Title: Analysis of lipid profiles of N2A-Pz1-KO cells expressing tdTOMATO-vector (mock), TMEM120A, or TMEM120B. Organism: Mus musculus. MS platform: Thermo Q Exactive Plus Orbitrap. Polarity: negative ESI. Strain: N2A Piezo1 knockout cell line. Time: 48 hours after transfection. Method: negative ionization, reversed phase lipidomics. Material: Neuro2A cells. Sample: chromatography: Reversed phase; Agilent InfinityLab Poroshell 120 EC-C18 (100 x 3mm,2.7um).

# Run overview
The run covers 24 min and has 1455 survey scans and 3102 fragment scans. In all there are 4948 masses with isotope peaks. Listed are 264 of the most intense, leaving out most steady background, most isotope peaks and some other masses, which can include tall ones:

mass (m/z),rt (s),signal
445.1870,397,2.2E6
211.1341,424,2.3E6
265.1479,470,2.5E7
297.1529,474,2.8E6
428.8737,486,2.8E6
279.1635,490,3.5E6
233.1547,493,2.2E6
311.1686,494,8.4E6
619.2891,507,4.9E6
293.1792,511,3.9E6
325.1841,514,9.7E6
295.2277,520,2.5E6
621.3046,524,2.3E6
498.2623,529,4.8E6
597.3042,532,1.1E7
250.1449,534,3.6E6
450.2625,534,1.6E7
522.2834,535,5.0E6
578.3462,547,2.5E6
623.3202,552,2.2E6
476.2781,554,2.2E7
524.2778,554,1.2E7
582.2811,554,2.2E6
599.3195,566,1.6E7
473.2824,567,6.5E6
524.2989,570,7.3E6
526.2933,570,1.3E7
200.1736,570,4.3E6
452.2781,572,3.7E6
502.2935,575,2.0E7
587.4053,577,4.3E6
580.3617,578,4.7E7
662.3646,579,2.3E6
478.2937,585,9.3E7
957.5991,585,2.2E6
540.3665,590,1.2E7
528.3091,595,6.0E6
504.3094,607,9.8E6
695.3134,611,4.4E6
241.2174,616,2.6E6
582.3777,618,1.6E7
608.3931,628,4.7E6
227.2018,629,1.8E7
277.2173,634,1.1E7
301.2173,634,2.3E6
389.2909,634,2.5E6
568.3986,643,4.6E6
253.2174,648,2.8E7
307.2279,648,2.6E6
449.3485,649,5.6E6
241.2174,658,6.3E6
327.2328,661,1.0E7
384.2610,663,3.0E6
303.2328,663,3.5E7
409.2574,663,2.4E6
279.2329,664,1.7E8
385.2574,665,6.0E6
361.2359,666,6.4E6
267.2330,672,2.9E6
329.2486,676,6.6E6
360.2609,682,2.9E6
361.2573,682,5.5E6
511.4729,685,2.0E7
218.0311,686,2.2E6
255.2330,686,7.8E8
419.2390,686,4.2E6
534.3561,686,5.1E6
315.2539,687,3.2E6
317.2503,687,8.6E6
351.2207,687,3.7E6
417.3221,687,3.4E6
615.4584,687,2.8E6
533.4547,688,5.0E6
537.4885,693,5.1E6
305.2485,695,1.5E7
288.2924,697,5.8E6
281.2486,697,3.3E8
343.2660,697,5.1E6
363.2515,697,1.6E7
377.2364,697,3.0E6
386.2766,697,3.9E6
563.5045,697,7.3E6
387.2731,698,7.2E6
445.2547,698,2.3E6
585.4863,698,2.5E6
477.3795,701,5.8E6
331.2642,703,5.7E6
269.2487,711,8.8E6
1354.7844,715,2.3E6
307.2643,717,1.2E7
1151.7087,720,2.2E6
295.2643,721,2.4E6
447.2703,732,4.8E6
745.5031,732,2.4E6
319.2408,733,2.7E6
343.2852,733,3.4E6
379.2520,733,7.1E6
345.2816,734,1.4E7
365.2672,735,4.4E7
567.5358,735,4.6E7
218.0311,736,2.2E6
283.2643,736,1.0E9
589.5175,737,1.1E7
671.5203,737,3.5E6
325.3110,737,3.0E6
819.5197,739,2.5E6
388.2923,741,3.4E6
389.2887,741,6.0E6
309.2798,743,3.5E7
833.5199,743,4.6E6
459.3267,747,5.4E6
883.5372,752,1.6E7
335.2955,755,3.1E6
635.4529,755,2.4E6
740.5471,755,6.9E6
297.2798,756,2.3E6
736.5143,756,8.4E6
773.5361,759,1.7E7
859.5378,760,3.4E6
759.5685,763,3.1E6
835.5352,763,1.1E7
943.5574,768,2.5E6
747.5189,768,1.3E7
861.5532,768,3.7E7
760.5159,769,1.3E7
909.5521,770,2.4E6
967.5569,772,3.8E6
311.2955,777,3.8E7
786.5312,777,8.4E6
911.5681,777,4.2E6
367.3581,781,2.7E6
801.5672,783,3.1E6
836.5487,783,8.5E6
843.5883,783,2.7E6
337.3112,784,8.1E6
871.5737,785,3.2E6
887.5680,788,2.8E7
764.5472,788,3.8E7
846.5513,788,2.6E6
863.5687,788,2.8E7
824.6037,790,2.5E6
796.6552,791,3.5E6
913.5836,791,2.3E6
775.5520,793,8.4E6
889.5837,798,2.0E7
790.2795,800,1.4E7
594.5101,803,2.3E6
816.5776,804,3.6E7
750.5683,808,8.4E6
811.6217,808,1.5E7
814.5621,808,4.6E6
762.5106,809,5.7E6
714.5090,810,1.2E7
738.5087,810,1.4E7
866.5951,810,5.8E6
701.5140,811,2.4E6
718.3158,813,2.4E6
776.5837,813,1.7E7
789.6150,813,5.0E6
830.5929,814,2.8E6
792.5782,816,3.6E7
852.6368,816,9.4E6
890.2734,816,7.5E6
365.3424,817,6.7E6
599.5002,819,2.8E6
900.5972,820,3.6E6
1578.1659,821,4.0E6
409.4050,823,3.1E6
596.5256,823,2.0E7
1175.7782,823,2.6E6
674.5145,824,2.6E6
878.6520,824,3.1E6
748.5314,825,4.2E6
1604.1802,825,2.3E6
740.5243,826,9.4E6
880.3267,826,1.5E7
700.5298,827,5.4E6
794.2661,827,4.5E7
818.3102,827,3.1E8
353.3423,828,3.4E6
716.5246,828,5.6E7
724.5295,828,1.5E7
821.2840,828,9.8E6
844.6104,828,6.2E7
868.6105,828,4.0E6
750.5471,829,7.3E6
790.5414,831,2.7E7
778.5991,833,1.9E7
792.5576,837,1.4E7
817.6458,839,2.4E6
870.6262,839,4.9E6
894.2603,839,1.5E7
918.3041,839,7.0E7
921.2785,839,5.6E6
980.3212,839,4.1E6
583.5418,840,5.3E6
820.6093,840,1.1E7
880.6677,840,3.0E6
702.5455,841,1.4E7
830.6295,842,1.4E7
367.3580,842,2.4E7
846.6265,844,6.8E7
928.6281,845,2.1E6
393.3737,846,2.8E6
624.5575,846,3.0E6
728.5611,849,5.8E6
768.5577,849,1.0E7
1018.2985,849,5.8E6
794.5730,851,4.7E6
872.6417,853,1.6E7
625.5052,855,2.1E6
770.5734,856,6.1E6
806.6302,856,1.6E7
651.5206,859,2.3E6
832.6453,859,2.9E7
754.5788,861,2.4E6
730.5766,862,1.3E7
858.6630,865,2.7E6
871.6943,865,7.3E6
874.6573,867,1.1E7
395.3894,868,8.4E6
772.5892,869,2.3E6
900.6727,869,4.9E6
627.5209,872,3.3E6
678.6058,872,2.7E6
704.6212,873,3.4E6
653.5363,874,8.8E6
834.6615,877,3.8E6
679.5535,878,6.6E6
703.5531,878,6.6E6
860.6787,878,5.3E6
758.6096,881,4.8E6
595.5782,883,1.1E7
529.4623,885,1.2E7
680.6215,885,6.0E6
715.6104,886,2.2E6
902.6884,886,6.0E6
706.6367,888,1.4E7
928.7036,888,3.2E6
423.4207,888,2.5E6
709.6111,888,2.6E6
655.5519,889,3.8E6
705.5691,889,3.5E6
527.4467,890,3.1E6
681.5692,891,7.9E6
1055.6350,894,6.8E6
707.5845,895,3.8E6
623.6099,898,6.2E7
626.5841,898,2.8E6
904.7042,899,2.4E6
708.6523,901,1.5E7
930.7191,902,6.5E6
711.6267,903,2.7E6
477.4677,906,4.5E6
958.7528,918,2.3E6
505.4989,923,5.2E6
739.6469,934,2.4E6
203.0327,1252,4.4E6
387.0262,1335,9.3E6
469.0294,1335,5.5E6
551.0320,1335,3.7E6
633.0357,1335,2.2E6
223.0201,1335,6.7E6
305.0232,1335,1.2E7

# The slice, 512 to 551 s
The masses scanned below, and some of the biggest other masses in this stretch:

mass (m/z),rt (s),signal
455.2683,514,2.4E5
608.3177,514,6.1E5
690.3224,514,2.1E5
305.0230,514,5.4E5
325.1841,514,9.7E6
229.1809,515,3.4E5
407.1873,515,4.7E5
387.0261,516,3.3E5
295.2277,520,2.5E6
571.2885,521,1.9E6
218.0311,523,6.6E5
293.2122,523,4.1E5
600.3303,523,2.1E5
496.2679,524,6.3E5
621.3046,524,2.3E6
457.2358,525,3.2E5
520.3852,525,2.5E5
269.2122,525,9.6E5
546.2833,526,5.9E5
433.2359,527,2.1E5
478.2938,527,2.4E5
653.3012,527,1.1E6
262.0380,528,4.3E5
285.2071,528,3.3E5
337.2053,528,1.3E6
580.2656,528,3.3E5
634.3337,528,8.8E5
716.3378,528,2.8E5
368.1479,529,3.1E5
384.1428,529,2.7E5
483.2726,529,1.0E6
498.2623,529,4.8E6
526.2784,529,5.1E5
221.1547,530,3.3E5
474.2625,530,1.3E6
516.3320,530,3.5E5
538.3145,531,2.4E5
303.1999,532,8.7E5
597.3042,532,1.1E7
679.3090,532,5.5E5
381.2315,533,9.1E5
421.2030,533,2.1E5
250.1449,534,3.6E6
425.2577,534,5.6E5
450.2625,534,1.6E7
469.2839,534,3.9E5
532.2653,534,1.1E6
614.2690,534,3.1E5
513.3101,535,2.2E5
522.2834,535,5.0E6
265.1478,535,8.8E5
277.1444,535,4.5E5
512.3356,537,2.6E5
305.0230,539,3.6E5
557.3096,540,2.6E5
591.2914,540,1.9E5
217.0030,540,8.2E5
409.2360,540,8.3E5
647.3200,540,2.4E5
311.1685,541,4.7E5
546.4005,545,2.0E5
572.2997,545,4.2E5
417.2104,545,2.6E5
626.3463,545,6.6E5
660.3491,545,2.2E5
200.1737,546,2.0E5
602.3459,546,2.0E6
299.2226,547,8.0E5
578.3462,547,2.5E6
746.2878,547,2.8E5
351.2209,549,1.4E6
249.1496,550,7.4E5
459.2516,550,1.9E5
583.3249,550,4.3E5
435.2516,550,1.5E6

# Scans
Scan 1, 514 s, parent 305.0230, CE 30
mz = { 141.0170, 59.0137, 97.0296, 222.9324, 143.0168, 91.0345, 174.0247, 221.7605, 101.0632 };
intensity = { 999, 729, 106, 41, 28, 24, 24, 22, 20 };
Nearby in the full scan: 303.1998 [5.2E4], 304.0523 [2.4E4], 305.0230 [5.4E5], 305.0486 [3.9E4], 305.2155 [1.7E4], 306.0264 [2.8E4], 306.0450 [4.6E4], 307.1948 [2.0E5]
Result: Probably not a sample metabolite as such: salt cluster ion, C8H12O8Na3-.

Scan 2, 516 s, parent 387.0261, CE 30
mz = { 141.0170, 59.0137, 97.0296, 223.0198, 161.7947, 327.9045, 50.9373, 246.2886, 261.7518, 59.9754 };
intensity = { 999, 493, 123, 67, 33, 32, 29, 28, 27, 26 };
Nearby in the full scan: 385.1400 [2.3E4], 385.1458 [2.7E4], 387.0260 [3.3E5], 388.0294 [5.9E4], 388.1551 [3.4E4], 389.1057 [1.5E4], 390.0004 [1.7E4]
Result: Probably not a sample metabolite as such: salt cluster ion, C10H15O10Na4-.

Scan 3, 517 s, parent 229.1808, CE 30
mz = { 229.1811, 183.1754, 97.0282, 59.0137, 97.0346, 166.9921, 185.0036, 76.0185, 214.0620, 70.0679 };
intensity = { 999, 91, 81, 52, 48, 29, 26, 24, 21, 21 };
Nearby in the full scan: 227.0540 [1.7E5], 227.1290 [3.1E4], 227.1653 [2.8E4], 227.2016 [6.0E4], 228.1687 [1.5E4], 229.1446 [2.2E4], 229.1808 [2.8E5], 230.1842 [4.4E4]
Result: Tentative composition C13H25O3-.

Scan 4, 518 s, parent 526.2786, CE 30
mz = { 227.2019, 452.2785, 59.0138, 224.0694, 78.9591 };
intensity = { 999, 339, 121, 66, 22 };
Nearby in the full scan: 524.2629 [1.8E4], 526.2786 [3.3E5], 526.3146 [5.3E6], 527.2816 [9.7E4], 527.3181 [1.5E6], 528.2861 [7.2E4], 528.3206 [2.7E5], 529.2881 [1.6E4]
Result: Probably PC 14:0, C22H44NO8P, as [M+HCOO]-. The spectrum may be mixed.
Fragment ions:
452.2785: C21H43NO7P- (C2H2O3 lost)
227.2019: C14H27O2-
224.0694: C7H15NO5P-
59.0138: C2H3O2-

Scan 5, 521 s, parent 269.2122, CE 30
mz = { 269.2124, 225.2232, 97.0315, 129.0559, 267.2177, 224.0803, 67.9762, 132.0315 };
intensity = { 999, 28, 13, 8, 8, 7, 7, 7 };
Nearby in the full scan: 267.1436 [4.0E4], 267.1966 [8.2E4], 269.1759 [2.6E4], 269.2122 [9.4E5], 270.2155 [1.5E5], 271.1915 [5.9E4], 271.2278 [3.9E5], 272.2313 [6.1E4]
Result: Tentative composition C16H29O3-.

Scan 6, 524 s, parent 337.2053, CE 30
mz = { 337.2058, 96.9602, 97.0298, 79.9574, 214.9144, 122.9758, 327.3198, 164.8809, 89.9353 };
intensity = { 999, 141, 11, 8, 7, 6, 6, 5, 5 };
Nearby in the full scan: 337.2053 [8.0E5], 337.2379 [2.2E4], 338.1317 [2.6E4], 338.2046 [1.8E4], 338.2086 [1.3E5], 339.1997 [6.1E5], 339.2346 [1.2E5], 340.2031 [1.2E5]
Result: [M-H]- of C16H34O5S; probably 2-tetradecoxyethyl hydrogen sulfate, CCCCCCCCCCCCCCOCCOS(=O)(=O)O or a near isomer. Class: Organic sulfuric acids and derivatives.
Fragment ions:
337.2058: C16H33O5S- (precursor)
122.9758: C2H3O4S-
97.0298: C5H5O2-
96.9602: HO4S-

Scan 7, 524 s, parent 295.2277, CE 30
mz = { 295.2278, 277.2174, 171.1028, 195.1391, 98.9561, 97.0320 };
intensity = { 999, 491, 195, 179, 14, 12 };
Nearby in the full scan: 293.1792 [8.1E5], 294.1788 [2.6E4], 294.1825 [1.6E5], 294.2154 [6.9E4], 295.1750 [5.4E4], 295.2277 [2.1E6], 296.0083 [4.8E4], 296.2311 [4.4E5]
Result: A weak lead: FA 18:2;O, C18H32O3, [M-H]-.
Fragment ions:
295.2278: C18H31O3- (precursor)
277.2174: C18H29O2- (H2O lost)
195.1391: C12H19O2-
171.1028: C9H15O3-

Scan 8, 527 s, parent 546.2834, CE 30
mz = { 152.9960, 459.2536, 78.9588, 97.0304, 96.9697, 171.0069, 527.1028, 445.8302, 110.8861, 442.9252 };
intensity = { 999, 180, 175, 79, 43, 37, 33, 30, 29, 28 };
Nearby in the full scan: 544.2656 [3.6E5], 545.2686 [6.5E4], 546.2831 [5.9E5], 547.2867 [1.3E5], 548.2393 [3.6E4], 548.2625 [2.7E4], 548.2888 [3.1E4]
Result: A weak lead: LPS 20:3, C26H46NO9P, [M-H]-.
Fragment ions:
459.2536: C23H40O7P- (C3H5NO2 lost)
152.9960: C3H6O5P-
97.0304: C5H5O2-
96.9697: H2O4P-
78.9588: O3P-

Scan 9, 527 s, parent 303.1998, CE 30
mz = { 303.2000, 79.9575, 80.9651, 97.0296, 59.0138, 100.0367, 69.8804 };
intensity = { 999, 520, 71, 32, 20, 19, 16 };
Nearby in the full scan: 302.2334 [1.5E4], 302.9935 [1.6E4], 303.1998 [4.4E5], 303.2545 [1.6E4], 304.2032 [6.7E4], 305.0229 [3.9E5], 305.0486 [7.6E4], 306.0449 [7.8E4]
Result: Ranked ion formulas (unconfirmed): C16H31O3S-, score 0.70. Top candidate: [M-H]- of C16H32O3S. Under C16H31O3S-: fragment formulas: 97.0296 C5H5O2-, 80.9651 HO3S-.

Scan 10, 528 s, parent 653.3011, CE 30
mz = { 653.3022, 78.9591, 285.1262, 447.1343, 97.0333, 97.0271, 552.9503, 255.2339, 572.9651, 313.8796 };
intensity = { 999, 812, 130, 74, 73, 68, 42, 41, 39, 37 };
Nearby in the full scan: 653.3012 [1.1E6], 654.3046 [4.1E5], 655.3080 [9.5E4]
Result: Tentative composition C33H51O9P2-.
Fragment ions:
653.3022: C33H51O9P2- (precursor)
447.1343: C19H29O8P2-
285.1262: C14H22O4P-
255.2339: C16H31O2-
78.9591: O3P-

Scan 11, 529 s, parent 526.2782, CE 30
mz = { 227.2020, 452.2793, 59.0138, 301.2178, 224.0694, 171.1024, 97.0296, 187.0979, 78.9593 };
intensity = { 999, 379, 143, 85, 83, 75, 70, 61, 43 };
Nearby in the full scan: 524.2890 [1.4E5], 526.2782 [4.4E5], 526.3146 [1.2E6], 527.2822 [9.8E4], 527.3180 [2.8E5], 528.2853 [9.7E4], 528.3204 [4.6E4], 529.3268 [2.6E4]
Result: Probably PC 14:0, C22H44NO8P, as [M+HCOO]-. The spectrum may be mixed.
Fragment ions:
452.2793: C21H43NO7P- (C2H2O3 lost)
301.2178: C20H29O2-
227.2020: C14H27O2-
224.0694: C7H15NO5P-
187.0979: C9H15O4-
171.1024: C9H15O3-
97.0296: C5H5O2-
78.9593: O3P-
59.0138: C2H3O2-

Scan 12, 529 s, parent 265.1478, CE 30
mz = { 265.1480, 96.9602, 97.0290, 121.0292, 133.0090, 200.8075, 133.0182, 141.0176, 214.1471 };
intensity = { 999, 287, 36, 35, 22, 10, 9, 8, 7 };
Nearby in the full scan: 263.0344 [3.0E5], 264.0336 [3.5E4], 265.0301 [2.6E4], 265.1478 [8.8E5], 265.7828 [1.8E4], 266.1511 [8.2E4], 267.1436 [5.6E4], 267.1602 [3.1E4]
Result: [M-H]- of C12H26O4S; probably Dodecyl sulfate, CCCCCCCCCCCCOS(=O)(=O)O or a near isomer. Class: Organic sulfuric acids and derivatives.
Fragment ions:
265.1480: C12H25O4S- (precursor)
97.0290: C5H5O2-
96.9602: HO4S-

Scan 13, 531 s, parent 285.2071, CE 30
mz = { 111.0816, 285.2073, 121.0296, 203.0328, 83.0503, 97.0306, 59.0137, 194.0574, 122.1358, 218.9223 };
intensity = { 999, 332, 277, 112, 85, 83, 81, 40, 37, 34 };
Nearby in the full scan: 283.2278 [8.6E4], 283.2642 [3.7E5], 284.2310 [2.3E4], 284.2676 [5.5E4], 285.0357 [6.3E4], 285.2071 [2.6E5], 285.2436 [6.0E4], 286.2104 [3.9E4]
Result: Tentative composition C16H29O4-.
Fragment ions:
285.2073: C16H29O4- (precursor)
121.0296: C7H5O2-
111.0816: C7H11O-
97.0306: C5H5O2-
83.0503: C5H7O-
59.0137: C2H3O2-

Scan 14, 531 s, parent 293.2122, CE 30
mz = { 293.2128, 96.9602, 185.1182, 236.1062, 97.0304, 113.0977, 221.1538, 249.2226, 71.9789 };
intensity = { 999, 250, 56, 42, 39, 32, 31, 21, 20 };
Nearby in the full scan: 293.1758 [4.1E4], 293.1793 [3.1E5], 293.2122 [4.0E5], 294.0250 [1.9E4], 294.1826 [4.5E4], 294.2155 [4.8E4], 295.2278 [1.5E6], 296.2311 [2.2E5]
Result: Ion formula C18H29O3-; adduct and structure open.

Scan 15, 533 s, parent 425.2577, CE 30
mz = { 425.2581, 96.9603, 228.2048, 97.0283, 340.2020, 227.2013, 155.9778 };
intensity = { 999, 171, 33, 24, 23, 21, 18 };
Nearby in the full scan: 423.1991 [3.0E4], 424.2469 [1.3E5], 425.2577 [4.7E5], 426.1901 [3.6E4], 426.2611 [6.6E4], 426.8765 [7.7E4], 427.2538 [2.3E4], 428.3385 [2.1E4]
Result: Ranked ion formulas (unconfirmed): C20H41O7S-, score 0.09.

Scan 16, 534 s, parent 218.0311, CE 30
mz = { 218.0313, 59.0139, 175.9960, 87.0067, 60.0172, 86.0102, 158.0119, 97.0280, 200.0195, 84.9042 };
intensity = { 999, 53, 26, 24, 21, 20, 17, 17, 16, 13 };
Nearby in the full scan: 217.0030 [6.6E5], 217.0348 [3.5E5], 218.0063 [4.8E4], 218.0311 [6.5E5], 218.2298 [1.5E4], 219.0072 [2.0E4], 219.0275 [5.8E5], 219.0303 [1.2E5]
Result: Losses from the precursor: H2O to 200.0195. By mass alone: 59.0139 C2H3O2-.

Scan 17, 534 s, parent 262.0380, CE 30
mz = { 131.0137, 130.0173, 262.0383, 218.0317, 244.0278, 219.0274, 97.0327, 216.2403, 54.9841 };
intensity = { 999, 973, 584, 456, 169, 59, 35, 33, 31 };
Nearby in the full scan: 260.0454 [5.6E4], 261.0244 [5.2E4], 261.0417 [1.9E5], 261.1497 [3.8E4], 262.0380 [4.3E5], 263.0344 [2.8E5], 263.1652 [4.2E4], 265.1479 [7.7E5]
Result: Reads as metal adduct ion.

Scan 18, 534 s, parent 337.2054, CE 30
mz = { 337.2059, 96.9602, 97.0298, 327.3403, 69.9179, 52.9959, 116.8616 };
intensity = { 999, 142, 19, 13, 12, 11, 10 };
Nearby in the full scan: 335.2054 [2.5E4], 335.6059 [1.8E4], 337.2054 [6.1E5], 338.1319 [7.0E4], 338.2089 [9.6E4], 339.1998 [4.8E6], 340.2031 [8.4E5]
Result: [M-H]- of C16H34O5S; probably 2-tetradecoxyethyl hydrogen sulfate, CCCCCCCCCCCCCCOCCOS(=O)(=O)O or a near isomer. Class: Organic sulfuric acids and derivatives. This scan alone may not settle the call.
Fragment ions:
337.2059: C16H33O5S- (precursor)
97.0298: C5H5O2-
96.9602: HO4S-

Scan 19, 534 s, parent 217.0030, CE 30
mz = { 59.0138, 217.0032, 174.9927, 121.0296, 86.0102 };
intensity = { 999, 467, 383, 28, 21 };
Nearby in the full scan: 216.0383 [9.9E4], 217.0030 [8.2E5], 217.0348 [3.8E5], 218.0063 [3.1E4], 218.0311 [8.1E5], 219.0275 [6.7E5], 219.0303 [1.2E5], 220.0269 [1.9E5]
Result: Losses from the precursor: C2H2O to 174.9927. By mass alone: 59.0138 C2H3O2-. Ranked ion formulas (unconfirmed): C6H6N2O5P-, score 0.11.

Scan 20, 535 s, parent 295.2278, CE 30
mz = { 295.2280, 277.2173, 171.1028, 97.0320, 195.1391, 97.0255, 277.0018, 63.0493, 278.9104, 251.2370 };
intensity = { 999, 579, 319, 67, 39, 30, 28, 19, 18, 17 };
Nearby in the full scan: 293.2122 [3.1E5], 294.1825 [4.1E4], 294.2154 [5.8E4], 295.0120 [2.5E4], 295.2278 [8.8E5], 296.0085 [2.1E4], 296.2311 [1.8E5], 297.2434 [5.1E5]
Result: A weak lead: FA 18:2;O, C18H32O3, [M-H]-.
Fragment ions:
295.2280: C18H31O3- (precursor)
277.2173: C18H29O2- (H2O lost)
195.1391: C12H19O2-
171.1028: C9H15O3-

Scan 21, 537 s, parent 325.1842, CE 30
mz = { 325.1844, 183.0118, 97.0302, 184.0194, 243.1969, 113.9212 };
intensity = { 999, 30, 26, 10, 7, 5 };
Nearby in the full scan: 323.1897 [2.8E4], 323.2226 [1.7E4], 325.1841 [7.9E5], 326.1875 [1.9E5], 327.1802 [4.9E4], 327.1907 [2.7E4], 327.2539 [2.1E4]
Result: Tentative composition C18H29O3S-.
Candidates for C18H30O3S [M-H]-, with the chance of each:
0.44 Dodecylbenzenesulfonic acid, CCCCCCCCCCCCc1ccc(S(=O)(=O)O)cc1
0.56 other
Fragment ions:
325.1844: C18H29O3S- (precursor)
243.1969: C14H27O3- (C4H2S lost)
184.0194: C8H8O3S-•
183.0118: C8H7O3S-
97.0302: C5H5O2-

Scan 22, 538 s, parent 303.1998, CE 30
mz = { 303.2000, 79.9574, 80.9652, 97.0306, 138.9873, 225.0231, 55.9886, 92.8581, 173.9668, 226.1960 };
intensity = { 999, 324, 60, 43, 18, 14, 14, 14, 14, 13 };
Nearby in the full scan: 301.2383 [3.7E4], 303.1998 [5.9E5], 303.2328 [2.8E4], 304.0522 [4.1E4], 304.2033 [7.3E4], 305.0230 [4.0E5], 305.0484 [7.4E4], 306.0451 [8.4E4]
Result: Ranked ion formulas (unconfirmed): C16H31O3S-, score 0.67. Top candidate: [M-H]- of C16H32O3S. Under C16H31O3S-: assigned ions: 97.0306 C5H5O2-, 80.9652 HO3S-.

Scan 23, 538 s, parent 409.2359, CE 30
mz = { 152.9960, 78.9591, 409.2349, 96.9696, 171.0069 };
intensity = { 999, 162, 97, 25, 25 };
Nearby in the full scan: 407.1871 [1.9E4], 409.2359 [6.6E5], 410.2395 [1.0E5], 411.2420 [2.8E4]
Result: Probably LPA 16:0, C19H39O7P, as [M-H]-.
Fragment ions:
409.2349: C19H38O7P- (precursor)
152.9960: C3H6O5P-
78.9591: O3P-

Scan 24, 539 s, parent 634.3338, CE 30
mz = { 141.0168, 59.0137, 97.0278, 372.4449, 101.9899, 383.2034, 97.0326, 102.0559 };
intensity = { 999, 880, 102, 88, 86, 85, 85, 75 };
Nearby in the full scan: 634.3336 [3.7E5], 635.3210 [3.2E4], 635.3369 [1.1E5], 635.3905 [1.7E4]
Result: By mass alone: 102.0559 C4H8NO2-, 59.0137 C2H3O2-.

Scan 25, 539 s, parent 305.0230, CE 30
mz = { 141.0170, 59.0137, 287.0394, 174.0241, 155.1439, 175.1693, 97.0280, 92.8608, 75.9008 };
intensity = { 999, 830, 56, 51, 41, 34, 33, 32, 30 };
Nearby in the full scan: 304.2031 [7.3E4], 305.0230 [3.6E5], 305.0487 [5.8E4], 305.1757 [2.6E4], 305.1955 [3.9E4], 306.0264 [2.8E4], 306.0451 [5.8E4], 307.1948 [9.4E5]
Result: Probably not a sample metabolite as such: salt cluster ion, C8H12O8Na3-.

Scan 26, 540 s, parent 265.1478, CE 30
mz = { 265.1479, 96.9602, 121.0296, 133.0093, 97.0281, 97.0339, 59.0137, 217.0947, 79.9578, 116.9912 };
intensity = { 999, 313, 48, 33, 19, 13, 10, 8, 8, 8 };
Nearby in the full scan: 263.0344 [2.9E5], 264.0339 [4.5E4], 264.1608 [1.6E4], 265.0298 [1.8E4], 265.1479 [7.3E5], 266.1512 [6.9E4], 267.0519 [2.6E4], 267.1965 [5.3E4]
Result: [M-H]- of C12H26O4S; probably Dodecyl sulfate, CCCCCCCCCCCCOS(=O)(=O)O or a near isomer. Class: Organic sulfuric acids and derivatives.
Fragment ions:
265.1479: C12H25O4S- (precursor)
96.9602: HO4S-

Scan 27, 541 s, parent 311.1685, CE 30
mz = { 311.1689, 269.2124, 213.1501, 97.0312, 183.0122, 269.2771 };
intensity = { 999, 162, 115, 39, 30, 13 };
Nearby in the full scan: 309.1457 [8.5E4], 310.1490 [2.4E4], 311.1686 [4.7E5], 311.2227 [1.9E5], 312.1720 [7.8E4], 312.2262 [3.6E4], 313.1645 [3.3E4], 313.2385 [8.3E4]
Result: Ion formula C17H27O3S-; adduct and structure open. This scan alone may not settle the call.

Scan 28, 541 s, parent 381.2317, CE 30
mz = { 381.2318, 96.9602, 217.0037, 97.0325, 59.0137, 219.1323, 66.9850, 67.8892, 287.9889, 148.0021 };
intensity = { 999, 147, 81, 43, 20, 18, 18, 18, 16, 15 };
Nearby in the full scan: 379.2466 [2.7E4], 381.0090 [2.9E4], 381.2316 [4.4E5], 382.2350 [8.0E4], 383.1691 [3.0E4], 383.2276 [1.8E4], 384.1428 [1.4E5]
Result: Tentative composition C18H37O6S-. This scan alone may not settle the call.

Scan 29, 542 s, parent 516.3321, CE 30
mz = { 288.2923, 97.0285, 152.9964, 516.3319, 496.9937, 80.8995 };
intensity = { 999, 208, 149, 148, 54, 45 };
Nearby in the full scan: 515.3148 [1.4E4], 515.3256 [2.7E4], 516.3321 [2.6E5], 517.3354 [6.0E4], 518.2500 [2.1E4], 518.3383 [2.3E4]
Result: Ranked ion formulas (unconfirmed): C23H51NO9P-, score 0.57. Under C23H51NO9P-: assigned ions: 288.2923 C17H38NO2-, 152.9964 C3H6O5P-, 97.0285 C5H5O2-.

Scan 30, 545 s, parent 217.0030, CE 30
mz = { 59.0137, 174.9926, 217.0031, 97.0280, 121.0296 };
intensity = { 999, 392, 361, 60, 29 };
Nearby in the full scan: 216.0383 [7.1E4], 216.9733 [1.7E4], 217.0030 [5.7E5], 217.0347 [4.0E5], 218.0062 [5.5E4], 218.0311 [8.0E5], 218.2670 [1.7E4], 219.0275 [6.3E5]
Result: Losses from the precursor: C2H2O to 174.9926. By mass alone: 59.0137 C2H3O2-.

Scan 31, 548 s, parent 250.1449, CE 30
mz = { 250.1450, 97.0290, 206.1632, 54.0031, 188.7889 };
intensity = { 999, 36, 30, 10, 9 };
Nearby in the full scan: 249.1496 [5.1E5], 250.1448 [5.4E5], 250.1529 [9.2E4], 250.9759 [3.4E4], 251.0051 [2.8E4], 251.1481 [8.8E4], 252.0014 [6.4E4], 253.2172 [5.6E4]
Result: Tentative composition C14H20NO3-.

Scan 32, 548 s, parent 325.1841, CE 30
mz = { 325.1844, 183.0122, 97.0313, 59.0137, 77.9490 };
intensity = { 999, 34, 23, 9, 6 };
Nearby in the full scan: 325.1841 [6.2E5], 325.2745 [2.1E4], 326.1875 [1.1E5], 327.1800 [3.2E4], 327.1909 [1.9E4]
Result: Tentative composition C18H29O3S-.
Candidates for C18H30O3S [M-H]-, with the chance of each:
0.27 2-dodecylbenzenesulfonic acid, CCCCCCCCCCCCc1ccccc1S(=O)(=O)O
0.73 other
Fragment ions:
325.1844: C18H29O3S- (precursor)
183.0122: C8H7O3S-
59.0137: C2H3O2-

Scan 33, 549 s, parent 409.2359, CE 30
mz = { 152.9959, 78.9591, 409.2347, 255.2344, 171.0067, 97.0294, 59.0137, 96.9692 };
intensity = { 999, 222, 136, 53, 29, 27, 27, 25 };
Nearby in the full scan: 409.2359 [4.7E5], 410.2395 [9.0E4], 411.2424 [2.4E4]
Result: Probably LPA 16:0, C19H39O7P, as [M-H]-.
Fragment ions:
409.2347: C19H38O7P- (precursor)
255.2344: C16H31O2-
152.9959: C3H6O5P-
78.9591: O3P-

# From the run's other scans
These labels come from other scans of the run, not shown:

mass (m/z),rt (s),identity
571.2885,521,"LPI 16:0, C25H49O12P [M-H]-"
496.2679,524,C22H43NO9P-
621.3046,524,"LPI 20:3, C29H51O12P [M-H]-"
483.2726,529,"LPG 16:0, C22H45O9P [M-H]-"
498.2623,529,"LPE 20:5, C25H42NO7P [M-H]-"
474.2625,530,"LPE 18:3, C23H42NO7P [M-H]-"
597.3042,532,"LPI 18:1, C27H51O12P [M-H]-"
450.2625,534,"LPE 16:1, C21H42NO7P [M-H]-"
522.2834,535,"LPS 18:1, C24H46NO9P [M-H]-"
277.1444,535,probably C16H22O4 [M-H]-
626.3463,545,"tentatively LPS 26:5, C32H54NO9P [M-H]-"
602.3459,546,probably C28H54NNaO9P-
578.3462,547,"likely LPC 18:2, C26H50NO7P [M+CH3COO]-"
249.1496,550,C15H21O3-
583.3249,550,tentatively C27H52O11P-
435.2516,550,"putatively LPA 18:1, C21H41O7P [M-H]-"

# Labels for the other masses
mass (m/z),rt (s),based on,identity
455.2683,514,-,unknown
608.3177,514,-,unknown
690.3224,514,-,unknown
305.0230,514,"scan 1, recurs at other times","probably a salt cluster ion (perhaps background, or a peak's tail)"
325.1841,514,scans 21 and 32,tentatively C18H29O3S-
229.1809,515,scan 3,tentatively C13H25O3-
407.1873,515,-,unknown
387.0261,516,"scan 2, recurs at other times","probably a salt cluster ion (perhaps background, or a peak's tail)"
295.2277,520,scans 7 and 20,"tentatively FA 18:2;O, C18H32O3 [M-H]-"
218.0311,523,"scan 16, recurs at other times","unknown (perhaps background, or a peak's tail)"
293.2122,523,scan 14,probably C18H29O3-
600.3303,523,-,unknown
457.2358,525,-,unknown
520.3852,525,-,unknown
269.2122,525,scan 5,tentatively C16H29O3-
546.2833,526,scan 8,"tentatively LPS 20:3, C26H46NO9P [M-H]-"
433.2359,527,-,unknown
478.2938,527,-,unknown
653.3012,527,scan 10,tentatively C33H51O9P2-
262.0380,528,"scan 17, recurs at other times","probably a metal adduct ion (perhaps background, or a peak's tail)"
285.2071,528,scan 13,tentatively C16H29O4-
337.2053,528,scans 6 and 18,"likely 2-tetradecoxyethyl hydrogen sulfate or an isomer, C16H34O5S [M-H]-, usually a lab contaminant"
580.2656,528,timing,probably [M-H+CH3COONa]- of the molecule that gives 498.2623 (LPE 20:5)
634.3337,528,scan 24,unknown
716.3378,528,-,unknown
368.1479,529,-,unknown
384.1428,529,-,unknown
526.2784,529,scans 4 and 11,"likely PC 14:0, C22H44NO8P [M+HCOO]- (the spectrum may be mixed)"
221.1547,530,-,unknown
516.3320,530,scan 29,unknown
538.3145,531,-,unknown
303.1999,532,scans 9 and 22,unknown
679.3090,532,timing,probably [M-H+CH3COONa]- of the molecule that gives 597.3042 (LPI 18:1)
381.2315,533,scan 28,tentatively C18H37O6S-
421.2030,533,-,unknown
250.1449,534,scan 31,tentatively C14H20NO3-
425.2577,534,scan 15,unknown
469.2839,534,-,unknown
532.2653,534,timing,probably [M-H+CH3COONa]- of the molecule that gives 450.2625 (LPE 16:1)
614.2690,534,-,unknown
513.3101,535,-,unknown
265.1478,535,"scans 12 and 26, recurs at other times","likely Dodecyl sulfate or an isomer, C12H26O4S [M-H]-, usually a lab contaminant (perhaps background, or a peak's tail)"
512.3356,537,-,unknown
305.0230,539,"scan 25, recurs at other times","probably a salt cluster ion (perhaps background, or a peak's tail)"
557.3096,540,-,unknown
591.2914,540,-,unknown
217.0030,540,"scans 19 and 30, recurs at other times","unknown (perhaps background, or a peak's tail)"
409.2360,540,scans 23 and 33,"likely LPA 16:0, C19H39O7P [M-H]-"
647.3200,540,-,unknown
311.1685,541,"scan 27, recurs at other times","probably C17H27O3S- (perhaps background, or a peak's tail)"
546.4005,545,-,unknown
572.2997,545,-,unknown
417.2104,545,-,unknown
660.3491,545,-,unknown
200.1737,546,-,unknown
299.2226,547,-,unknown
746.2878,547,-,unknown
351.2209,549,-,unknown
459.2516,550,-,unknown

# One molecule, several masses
- At 529 s, 2 masses probably come from one molecule, LPE 20:5 (C25H42NO7P): 498.2623 [M-H]- and 580.2656 [M-H+CH3COONa]-.
- At 532 s, 2 masses probably come from one molecule, LPI 18:1 (C27H51O12P): 597.3042 [M-H]- and 679.3090 [M-H+CH3COONa]-.
- At 534 s, 2 masses probably come from one molecule, LPE 16:1 (C21H42NO7P): 450.2625 [M-H]- and 532.2653 [M-H+CH3COONa]-.